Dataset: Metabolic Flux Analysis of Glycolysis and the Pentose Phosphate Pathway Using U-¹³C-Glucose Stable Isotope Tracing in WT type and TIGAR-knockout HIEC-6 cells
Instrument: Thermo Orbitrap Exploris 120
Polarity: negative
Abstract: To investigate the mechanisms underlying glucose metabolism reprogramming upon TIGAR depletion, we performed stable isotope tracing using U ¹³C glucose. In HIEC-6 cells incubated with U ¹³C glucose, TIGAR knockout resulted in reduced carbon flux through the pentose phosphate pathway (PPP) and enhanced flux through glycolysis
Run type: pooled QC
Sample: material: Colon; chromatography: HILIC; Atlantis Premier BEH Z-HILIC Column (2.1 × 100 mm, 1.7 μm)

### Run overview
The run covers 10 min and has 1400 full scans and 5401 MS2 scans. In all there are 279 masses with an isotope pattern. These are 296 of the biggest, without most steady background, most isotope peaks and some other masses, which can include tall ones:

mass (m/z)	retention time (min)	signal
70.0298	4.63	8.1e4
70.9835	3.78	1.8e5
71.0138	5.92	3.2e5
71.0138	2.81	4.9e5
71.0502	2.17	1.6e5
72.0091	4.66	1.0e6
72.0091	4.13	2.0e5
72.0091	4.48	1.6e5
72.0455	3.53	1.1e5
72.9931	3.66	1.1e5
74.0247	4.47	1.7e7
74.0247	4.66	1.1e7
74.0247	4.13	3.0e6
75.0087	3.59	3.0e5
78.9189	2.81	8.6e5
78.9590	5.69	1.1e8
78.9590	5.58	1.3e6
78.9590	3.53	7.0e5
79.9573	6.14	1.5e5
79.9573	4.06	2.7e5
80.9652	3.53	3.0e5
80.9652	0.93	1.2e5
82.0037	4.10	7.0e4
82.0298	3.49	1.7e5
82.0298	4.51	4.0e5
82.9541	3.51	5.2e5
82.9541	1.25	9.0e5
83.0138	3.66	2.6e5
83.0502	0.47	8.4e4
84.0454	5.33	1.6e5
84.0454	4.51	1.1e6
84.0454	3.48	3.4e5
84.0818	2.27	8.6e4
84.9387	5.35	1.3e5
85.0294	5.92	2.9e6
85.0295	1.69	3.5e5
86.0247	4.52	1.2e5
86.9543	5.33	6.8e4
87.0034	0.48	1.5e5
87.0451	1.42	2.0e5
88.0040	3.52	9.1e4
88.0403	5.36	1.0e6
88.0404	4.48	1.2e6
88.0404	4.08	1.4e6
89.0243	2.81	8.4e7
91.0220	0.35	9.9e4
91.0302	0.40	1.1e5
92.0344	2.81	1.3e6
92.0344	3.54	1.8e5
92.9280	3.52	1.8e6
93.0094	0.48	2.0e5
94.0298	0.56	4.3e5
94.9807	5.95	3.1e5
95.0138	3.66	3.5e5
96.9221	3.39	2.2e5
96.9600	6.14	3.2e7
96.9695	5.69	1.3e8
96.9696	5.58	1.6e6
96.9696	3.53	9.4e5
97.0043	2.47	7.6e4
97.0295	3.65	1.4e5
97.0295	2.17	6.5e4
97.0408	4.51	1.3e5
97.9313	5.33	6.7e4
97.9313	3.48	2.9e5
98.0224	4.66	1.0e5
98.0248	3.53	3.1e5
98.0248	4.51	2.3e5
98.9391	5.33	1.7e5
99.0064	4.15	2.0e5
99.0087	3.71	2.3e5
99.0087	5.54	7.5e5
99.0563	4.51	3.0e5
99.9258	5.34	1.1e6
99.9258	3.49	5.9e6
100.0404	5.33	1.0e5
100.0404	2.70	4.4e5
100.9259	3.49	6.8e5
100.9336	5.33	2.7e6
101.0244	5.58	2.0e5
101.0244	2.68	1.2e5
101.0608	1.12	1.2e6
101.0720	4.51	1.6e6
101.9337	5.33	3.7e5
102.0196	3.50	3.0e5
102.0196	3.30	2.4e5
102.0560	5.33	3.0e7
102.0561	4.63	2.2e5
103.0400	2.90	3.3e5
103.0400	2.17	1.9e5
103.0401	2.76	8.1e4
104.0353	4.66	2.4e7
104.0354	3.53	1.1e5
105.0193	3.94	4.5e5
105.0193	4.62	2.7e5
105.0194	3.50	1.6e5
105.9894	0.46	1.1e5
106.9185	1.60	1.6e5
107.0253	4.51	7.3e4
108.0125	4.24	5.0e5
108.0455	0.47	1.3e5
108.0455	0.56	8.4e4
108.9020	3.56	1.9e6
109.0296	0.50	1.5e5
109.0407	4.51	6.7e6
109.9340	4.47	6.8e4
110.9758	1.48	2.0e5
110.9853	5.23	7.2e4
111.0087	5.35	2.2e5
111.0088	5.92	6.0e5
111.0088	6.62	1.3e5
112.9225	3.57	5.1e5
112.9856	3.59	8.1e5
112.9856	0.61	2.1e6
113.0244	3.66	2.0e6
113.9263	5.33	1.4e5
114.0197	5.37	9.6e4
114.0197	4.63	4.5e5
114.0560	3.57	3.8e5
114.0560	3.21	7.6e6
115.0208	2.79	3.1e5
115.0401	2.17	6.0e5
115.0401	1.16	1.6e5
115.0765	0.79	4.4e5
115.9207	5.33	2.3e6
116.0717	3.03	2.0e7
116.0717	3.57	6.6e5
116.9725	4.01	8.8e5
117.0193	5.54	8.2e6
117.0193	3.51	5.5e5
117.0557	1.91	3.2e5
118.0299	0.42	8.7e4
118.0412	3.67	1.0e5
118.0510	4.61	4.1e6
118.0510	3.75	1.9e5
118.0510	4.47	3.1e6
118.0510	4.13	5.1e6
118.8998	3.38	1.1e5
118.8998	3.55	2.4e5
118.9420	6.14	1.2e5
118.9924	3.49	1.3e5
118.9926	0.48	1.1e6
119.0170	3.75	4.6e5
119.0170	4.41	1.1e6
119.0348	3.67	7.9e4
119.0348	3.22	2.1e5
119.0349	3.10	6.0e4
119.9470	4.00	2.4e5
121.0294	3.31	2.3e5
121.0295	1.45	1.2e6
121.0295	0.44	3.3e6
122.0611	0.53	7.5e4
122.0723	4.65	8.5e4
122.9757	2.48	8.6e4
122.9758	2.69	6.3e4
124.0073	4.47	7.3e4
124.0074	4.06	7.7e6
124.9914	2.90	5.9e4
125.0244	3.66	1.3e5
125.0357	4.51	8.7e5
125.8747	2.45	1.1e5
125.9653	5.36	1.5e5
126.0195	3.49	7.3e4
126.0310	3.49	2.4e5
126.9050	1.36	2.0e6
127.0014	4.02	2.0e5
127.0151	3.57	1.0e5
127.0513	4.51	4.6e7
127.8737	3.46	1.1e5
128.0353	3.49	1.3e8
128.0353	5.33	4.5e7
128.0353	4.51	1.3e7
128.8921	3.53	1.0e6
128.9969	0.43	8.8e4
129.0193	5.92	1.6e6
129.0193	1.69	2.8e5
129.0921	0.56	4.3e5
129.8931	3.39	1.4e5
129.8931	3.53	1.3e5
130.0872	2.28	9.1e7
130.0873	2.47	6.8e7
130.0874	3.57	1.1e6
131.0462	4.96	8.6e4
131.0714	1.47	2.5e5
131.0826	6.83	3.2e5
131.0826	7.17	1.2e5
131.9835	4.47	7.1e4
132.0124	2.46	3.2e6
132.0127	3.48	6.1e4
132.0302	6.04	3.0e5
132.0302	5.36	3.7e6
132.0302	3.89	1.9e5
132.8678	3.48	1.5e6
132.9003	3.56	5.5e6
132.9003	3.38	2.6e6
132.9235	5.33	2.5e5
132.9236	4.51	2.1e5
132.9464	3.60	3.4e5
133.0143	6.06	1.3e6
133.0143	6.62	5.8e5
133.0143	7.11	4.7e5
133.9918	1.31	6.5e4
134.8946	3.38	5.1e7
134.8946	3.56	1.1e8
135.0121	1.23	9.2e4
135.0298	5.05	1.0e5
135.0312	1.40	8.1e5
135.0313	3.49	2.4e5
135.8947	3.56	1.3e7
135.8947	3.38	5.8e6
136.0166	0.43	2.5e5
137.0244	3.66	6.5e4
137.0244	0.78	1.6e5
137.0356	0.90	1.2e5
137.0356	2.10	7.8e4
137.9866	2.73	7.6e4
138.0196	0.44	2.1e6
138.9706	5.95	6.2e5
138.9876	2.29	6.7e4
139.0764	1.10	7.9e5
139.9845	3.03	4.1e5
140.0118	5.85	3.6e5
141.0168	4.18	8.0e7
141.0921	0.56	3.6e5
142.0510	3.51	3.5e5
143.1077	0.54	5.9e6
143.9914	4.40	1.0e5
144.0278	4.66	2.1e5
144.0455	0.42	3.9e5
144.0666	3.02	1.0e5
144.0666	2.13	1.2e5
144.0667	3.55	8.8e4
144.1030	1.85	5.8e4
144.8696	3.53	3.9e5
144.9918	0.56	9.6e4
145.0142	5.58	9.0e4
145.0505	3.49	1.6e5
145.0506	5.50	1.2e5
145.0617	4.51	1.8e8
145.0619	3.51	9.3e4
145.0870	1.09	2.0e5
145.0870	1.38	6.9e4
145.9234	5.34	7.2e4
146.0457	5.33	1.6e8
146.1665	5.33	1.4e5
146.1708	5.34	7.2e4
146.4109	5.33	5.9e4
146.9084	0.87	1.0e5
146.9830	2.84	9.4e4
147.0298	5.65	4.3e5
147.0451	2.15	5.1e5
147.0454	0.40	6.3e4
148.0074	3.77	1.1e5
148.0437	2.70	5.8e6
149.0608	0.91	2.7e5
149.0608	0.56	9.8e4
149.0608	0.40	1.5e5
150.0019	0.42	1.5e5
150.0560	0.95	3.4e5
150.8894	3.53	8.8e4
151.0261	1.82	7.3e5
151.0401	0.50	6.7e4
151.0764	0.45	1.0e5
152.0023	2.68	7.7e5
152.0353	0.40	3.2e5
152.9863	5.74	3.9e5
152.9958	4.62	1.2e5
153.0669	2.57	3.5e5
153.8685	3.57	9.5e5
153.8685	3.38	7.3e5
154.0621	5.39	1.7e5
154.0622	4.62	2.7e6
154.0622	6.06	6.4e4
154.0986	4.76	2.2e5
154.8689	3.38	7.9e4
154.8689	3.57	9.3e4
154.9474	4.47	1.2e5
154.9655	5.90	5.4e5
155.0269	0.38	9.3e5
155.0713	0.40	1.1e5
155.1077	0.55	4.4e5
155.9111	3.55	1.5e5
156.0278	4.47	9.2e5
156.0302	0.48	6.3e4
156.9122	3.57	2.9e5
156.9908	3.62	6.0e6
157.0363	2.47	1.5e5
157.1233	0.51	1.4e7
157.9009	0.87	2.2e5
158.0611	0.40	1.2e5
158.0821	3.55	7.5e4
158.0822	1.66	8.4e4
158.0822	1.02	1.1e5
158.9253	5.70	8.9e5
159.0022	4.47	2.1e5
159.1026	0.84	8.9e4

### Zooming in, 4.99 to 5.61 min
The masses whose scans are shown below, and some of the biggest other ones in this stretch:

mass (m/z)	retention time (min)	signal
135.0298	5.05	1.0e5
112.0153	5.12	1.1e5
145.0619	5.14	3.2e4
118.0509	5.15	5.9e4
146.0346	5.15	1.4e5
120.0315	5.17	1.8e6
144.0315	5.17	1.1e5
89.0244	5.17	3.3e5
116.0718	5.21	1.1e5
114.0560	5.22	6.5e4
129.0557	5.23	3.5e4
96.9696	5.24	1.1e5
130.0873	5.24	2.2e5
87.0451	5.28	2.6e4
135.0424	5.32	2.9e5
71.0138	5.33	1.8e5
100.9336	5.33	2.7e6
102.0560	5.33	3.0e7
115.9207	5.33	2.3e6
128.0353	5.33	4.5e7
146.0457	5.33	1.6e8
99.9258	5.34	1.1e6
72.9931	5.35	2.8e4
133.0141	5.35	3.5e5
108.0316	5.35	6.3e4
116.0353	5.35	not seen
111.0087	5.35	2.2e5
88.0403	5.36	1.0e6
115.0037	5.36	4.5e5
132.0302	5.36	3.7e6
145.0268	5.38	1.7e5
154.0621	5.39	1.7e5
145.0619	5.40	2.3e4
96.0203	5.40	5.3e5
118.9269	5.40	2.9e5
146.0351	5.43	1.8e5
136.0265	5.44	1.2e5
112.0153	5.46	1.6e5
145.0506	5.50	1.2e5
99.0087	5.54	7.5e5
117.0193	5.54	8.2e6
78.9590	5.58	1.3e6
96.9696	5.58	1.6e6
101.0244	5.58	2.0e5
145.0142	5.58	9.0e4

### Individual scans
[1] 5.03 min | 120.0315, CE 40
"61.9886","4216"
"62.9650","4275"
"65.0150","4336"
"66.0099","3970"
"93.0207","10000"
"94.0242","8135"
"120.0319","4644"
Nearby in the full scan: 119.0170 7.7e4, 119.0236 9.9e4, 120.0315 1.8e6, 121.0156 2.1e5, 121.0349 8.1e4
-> Tentative composition C4H2N5-. Confidence 0.85.

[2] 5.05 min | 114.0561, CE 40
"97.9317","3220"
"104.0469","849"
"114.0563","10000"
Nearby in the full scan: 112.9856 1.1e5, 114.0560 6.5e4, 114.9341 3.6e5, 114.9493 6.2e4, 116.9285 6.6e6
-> Tentative composition C5H8NO2-. This scan alone may not settle the call.

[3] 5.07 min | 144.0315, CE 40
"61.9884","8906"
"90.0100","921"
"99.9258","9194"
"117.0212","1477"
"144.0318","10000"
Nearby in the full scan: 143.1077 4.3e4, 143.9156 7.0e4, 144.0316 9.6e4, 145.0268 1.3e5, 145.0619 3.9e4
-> Tentative composition C6H2N5-. Some main peaks are unassigned, so the spectrum may be mixed.

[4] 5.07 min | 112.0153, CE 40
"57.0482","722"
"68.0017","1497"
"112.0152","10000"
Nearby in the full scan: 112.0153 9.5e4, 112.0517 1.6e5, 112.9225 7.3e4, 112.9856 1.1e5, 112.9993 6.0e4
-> C3H2N3O2-; most likely C3H3N3O2 as [M-H]-. No structure assigned. This scan alone may not settle the call. Confidence 0.71. The spectrum may be mixed.
Possible structures for C3H3N3O2 [M-H]- (probability):
  Nitroimidazole, O=[N+]([O-])c1ncc[nH]1 (0.29)
  other (0.71)

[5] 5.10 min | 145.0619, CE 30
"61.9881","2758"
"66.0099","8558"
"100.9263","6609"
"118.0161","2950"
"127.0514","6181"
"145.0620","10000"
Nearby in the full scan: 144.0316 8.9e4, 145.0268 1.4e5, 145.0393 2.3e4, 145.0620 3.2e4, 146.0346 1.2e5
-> Composition C5H9N2O3-; not identified further. The spectrum may be mixed.

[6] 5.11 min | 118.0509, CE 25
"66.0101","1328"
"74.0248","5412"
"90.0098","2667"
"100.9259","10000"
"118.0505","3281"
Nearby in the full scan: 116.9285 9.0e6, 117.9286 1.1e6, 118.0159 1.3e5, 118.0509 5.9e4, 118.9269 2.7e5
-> Composition C4H8NO3-; not identified further. The spectrum may be mixed.

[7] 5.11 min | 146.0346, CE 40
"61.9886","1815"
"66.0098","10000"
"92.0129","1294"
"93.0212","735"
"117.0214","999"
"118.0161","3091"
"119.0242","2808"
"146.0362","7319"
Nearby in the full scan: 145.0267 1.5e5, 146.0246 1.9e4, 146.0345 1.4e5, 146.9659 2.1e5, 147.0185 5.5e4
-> Tentative composition C7H4N3O-. Confidence 0.68.

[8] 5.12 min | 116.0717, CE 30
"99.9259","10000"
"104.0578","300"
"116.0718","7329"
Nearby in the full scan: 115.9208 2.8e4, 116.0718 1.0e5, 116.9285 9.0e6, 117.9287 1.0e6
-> Tentative composition C5H10NO2-. This scan alone may not settle the call.

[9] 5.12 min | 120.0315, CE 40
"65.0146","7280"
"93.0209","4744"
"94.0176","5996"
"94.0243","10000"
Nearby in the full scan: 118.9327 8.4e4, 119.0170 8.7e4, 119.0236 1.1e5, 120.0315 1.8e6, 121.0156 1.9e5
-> C4H2N5-; most likely C4H3N5 as [M-H]-. No structure assigned. Some main peaks are unassigned, so the spectrum may be mixed.

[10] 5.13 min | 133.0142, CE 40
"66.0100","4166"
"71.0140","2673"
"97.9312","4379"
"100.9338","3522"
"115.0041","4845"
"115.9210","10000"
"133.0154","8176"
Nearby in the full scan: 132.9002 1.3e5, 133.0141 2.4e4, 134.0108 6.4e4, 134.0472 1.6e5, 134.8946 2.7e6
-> Composition C4H5O5-; not identified further. The spectrum may be mixed.

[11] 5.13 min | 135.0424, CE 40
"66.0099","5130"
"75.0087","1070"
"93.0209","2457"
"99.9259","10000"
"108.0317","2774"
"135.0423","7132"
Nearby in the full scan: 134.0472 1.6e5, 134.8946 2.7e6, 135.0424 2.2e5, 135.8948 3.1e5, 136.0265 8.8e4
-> C4H3N6-; most likely C4H4N6 as [M-H]-. No structure assigned. The spectrum may be mixed.

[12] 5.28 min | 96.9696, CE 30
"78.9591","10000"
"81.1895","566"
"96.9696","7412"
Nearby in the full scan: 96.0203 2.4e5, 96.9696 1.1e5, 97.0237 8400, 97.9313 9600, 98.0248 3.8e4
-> Composition H2O4P-; not identified further. May be an in-source fragment. Confidence 0.98.

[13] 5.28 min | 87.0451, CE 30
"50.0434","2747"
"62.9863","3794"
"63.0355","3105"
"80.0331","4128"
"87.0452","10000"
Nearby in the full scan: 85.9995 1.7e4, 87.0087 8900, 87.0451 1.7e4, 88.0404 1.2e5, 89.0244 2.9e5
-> Tentative composition C4H7O2-. Some main peaks are unassigned, so the spectrum may be mixed. The spectrum may be mixed.

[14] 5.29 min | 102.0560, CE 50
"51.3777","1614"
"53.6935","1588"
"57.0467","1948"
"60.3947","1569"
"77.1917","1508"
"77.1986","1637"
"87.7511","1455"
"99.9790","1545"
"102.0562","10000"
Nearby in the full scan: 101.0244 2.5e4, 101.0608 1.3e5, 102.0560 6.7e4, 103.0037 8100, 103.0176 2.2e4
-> Composition C4H8NO2-; not identified further. This scan alone may not settle the call. Some main peaks are unassigned, so the spectrum may be mixed.

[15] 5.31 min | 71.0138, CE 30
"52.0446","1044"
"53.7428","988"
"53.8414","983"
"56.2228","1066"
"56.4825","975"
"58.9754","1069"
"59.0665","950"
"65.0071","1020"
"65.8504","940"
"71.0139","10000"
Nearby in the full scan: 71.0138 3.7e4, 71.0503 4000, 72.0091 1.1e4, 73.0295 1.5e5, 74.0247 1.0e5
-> Tentative composition C3H3O2-.

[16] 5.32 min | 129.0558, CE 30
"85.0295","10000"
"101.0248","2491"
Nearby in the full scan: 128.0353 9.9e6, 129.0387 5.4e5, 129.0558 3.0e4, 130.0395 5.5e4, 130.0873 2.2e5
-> Composition C6H9O3-; not identified further. This scan alone may not settle the call. Confidence 0.93. The spectrum may be mixed.

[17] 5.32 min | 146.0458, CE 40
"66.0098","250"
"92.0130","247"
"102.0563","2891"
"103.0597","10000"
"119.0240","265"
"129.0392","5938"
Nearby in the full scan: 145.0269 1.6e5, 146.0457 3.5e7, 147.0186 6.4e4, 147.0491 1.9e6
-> Composition C5H8NO4-; not identified further. Some main peaks are unassigned, so the spectrum may be mixed.

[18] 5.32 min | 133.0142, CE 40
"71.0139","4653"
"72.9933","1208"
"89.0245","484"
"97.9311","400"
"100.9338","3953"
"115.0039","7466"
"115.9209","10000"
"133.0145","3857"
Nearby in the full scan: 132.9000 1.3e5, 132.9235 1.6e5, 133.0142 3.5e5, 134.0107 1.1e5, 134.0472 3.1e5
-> Assigned ions: 115.0039 C4H3O4-, 89.0245 C3H5O3-, 72.9933 C2HO3-, 71.0139 C3H3O2-. Composition C4H5O5-; not identified further. The spectrum may be mixed.

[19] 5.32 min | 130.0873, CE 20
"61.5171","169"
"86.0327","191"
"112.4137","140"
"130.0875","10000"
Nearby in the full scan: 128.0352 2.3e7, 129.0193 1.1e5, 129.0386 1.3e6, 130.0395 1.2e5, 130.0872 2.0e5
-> Composition C6H12NO2-; not identified further. This scan alone may not settle the call.

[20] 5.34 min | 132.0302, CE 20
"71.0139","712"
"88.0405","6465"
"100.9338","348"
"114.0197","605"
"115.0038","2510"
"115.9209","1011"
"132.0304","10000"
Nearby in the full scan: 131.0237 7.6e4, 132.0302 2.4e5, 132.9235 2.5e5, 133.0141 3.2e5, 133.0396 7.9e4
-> Peaks explained: 115.0038 C4H3O4-, 88.0405 C3H6NO2-. Likely Aspartic acid, NC(CC(=O)O)C(=O)O (C4H7NO4, [M-H]-). Confidence 0.83. Likely class: Carboxylic acids and derivatives.
Possible structures for C4H7NO4 [M-H]- (probability):
  Aspartic acid, NC(CC(=O)O)C(=O)O (0.83)
  other (0.17)

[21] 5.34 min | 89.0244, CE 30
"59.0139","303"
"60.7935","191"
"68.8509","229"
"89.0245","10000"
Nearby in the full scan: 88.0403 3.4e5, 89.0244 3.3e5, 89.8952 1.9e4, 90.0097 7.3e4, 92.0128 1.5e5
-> Composition C3H5O3-; not identified further. This scan alone may not settle the call.

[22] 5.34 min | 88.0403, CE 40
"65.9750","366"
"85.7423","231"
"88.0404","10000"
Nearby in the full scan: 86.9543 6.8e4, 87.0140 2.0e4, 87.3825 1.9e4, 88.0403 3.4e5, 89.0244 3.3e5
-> Comes out with scan 20, whose fragments include this mass, so it may be a piece formed before the scan. Without that clue: Composition C3H6NO2-; not identified further. May be an in-source fragment.

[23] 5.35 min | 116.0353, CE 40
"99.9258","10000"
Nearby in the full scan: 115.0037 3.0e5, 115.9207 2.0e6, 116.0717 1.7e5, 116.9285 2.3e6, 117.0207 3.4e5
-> Tentative composition C4H6NO3-.

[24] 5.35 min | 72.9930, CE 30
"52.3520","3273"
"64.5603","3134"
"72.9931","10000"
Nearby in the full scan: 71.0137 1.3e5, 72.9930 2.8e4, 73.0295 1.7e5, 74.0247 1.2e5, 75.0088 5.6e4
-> Tentative composition C2HO3-. Another ion of the same compound would help confirm this. The spectrum may be mixed.

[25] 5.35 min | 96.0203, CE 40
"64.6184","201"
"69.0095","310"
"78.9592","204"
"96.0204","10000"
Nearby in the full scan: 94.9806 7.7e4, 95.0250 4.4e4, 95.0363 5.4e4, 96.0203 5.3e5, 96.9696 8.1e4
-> C3H2N3O-; most likely C3H3N3O as [M-H]-. No structure assigned.

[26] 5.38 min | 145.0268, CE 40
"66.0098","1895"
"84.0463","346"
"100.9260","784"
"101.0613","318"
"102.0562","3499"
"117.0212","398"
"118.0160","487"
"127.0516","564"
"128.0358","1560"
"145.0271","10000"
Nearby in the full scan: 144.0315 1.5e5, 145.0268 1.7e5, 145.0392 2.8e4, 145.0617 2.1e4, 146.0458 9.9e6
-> Tentative composition C5HN6-. This spectrum alone may not be enough to confirm it.

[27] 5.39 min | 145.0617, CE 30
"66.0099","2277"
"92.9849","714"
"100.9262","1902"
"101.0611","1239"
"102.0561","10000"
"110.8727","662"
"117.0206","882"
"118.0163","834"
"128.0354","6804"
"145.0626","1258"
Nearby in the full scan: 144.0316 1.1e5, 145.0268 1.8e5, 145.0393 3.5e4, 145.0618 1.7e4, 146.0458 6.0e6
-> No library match. Formula: undetermined. Neutral losses: NH3 to 128.0354, HNCO to 102.0561. Fragments with one fitting formula: 128.0354 C5H6NO3-, 102.0561 C4H8NO2-, 101.0611 C5H9O2-. The spectrum may be mixed.

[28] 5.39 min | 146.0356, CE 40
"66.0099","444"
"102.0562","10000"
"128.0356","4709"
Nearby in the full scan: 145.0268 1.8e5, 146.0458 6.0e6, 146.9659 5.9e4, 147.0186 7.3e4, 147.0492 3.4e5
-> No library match. Formula: undetermined. The spectrum may be mixed.

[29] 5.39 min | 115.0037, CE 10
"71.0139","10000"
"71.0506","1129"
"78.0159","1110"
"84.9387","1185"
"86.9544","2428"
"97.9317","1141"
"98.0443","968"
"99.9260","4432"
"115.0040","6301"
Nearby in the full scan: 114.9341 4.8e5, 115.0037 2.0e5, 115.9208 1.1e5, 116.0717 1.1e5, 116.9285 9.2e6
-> Composition C4H3O4-; not identified further. This scan alone may not settle the call. The spectrum may be mixed.

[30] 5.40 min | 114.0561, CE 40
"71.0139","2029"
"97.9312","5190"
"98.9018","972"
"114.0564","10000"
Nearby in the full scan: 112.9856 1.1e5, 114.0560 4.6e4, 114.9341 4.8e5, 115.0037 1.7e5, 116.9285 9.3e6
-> Tentative composition C5H8NO2-. The spectrum may be mixed.

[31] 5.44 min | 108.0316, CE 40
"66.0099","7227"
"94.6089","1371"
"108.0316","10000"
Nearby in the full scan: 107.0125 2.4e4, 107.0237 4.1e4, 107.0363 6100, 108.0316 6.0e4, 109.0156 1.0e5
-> C3H2N5-; most likely C3H3N5 as [M-H]-. No structure assigned. This scan alone may not settle the call. Confidence 0.86.

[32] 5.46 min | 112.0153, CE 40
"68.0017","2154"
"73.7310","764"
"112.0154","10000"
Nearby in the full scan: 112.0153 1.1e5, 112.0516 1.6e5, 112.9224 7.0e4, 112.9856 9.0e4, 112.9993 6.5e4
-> C3H2N3O2-; most likely C3H3N3O2 as [M-H]-. No structure assigned. This scan alone may not settle the call. Confidence 0.88. The spectrum may be mixed.

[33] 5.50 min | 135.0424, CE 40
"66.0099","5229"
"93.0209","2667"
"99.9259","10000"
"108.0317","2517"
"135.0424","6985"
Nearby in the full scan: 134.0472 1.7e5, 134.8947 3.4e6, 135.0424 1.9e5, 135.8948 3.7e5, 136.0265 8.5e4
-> C4H3N6-; most likely C4H4N6 as [M-H]-. No structure assigned. Confidence 0.99. The spectrum may be mixed.
Possible structures for C4H4N6 [M-H]- (probability):
  [1,2,4]triazolo[1,5-a][1,3,5]triazin-7-amine, Nc1ncnc2ncnn12 (0.05)
  4,6-diamino-1,3,5-triazine-2-carbonitrile, N#Cc1nc(N)nc(N)n1 (0.05)
  N=c1nc2nc[nH]nc-2[nH]1 (in silico) (0.03)
  other (0.87)

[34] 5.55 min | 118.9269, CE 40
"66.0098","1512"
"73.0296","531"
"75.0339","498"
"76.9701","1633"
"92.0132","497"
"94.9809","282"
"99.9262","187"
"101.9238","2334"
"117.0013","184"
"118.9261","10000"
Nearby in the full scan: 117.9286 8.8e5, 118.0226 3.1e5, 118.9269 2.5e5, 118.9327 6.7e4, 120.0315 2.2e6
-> Likely inorganic or metal-containing ion. Confidence 0.80. The spectrum may be mixed.

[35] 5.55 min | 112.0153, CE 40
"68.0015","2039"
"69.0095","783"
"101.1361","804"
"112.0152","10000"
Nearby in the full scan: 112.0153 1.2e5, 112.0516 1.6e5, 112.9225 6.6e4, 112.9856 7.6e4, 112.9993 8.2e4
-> C3H2N3O2-; most likely C3H3N3O2 as [M-H]-. No structure assigned. Confidence 0.95.

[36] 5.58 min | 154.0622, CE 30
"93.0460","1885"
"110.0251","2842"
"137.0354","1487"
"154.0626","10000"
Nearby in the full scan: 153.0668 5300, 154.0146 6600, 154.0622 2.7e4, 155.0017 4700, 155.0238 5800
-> Composition C6H8N3O2-; not identified further. Confidence 1.00.

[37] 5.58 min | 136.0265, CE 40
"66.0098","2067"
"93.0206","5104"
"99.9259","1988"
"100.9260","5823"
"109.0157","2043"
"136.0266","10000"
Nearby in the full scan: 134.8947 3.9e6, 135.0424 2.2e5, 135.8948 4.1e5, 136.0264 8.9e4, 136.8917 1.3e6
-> C4H2N5O-; most likely C4H3N5O as [M-H]-. No structure assigned. Confidence 0.99. The spectrum may be mixed.

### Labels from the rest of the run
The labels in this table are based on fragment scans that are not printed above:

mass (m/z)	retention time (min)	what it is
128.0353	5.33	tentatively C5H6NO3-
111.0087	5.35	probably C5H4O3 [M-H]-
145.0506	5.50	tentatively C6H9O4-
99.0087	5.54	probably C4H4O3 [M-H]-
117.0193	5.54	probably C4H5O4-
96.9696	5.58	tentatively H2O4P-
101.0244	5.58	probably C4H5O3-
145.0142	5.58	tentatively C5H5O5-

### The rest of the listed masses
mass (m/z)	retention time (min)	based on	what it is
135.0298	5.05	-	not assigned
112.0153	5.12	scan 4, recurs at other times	probably C3H3N3O2 [M-H]- (the spectrum may be mixed) (perhaps background, or a peak's tail)
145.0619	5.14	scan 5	probably C5H9N2O3- (the spectrum may be mixed)
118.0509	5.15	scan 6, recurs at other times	probably C4H8NO3- (the spectrum may be mixed) (perhaps background, or a peak's tail)
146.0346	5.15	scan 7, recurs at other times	tentatively C7H4N3O- (perhaps background, or a peak's tail)
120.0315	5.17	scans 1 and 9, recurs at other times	probably C4H3N5 [M-H]- (the spectrum may be mixed) (perhaps background, or a peak's tail)
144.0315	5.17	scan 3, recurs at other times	tentatively C6H2N5- (the spectrum may be mixed) (perhaps background, or a peak's tail)
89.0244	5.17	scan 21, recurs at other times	probably C3H5O3- (perhaps background, or a peak's tail)
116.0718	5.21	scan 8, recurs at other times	tentatively C5H10NO2- (perhaps background, or a peak's tail)
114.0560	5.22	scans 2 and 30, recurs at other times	tentatively C5H8NO2- (perhaps background, or a peak's tail)
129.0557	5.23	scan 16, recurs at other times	probably C6H9O3- (the spectrum may be mixed) (perhaps background, or a peak's tail)
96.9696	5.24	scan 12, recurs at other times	probably H2O4P- (perhaps background, or a peak's tail)
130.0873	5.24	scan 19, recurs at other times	probably C6H12NO2- (perhaps background, or a peak's tail)
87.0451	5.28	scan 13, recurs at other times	tentatively C4H7O2- (the spectrum may be mixed) (perhaps background, or a peak's tail)
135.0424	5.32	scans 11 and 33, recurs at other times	probably C4H4N6 [M-H]- (the spectrum may be mixed) (perhaps background, or a peak's tail)
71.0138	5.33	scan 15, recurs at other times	tentatively C3H3O2- (perhaps background, or a peak's tail)
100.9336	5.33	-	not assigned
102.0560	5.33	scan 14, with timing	C4H8NO2-, probably an in-source fragment of the molecule that gives 146.0457 (C5H8NO4-)
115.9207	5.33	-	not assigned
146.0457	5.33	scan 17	probably C5H8NO4- (the spectrum may be mixed)
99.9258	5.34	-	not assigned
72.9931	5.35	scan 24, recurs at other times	tentatively C2HO3- (the spectrum may be mixed) (perhaps background, or a peak's tail)
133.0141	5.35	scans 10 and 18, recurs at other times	probably C4H5O5- (the spectrum may be mixed) (perhaps background, or a peak's tail)
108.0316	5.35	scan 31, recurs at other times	probably C3H3N5 [M-H]- (perhaps background, or a peak's tail)
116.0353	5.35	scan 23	tentatively C4H6NO3- (not in the survey scan, so doubtful)
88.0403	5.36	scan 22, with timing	C3H6NO2-, probably an in-source fragment of the molecule that gives 132.0302 (likely Aspartic acid)
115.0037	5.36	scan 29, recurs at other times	probably C4H3O4- (the spectrum may be mixed) (perhaps background, or a peak's tail)
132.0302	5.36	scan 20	likely Aspartic acid, C4H7NO4 [M-H]-
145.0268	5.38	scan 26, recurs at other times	tentatively C5HN6- (perhaps background, or a peak's tail)
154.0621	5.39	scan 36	C6H8N3O2-
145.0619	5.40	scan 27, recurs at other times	not assigned (perhaps background, or a peak's tail)
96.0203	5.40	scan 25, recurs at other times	probably C3H3N3O [M-H]- (perhaps background, or a peak's tail)
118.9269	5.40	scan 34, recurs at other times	probably an inorganic or metal-containing ion (perhaps background, or a peak's tail)
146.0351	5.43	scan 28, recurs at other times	not assigned (perhaps background, or a peak's tail)
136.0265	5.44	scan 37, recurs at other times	probably C4H3N5O [M-H]- (the spectrum may be mixed) (perhaps background, or a peak's tail)
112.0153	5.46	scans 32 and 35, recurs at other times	probably C3H3N3O2 [M-H]- (the spectrum may be mixed) (perhaps background, or a peak's tail)
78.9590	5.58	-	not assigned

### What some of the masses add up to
- At 5.36 min, 2 masses probably come from one molecule, likely Aspartic acid (C4H7NO4): 132.0302 [M-H]- and 88.0403 fragment.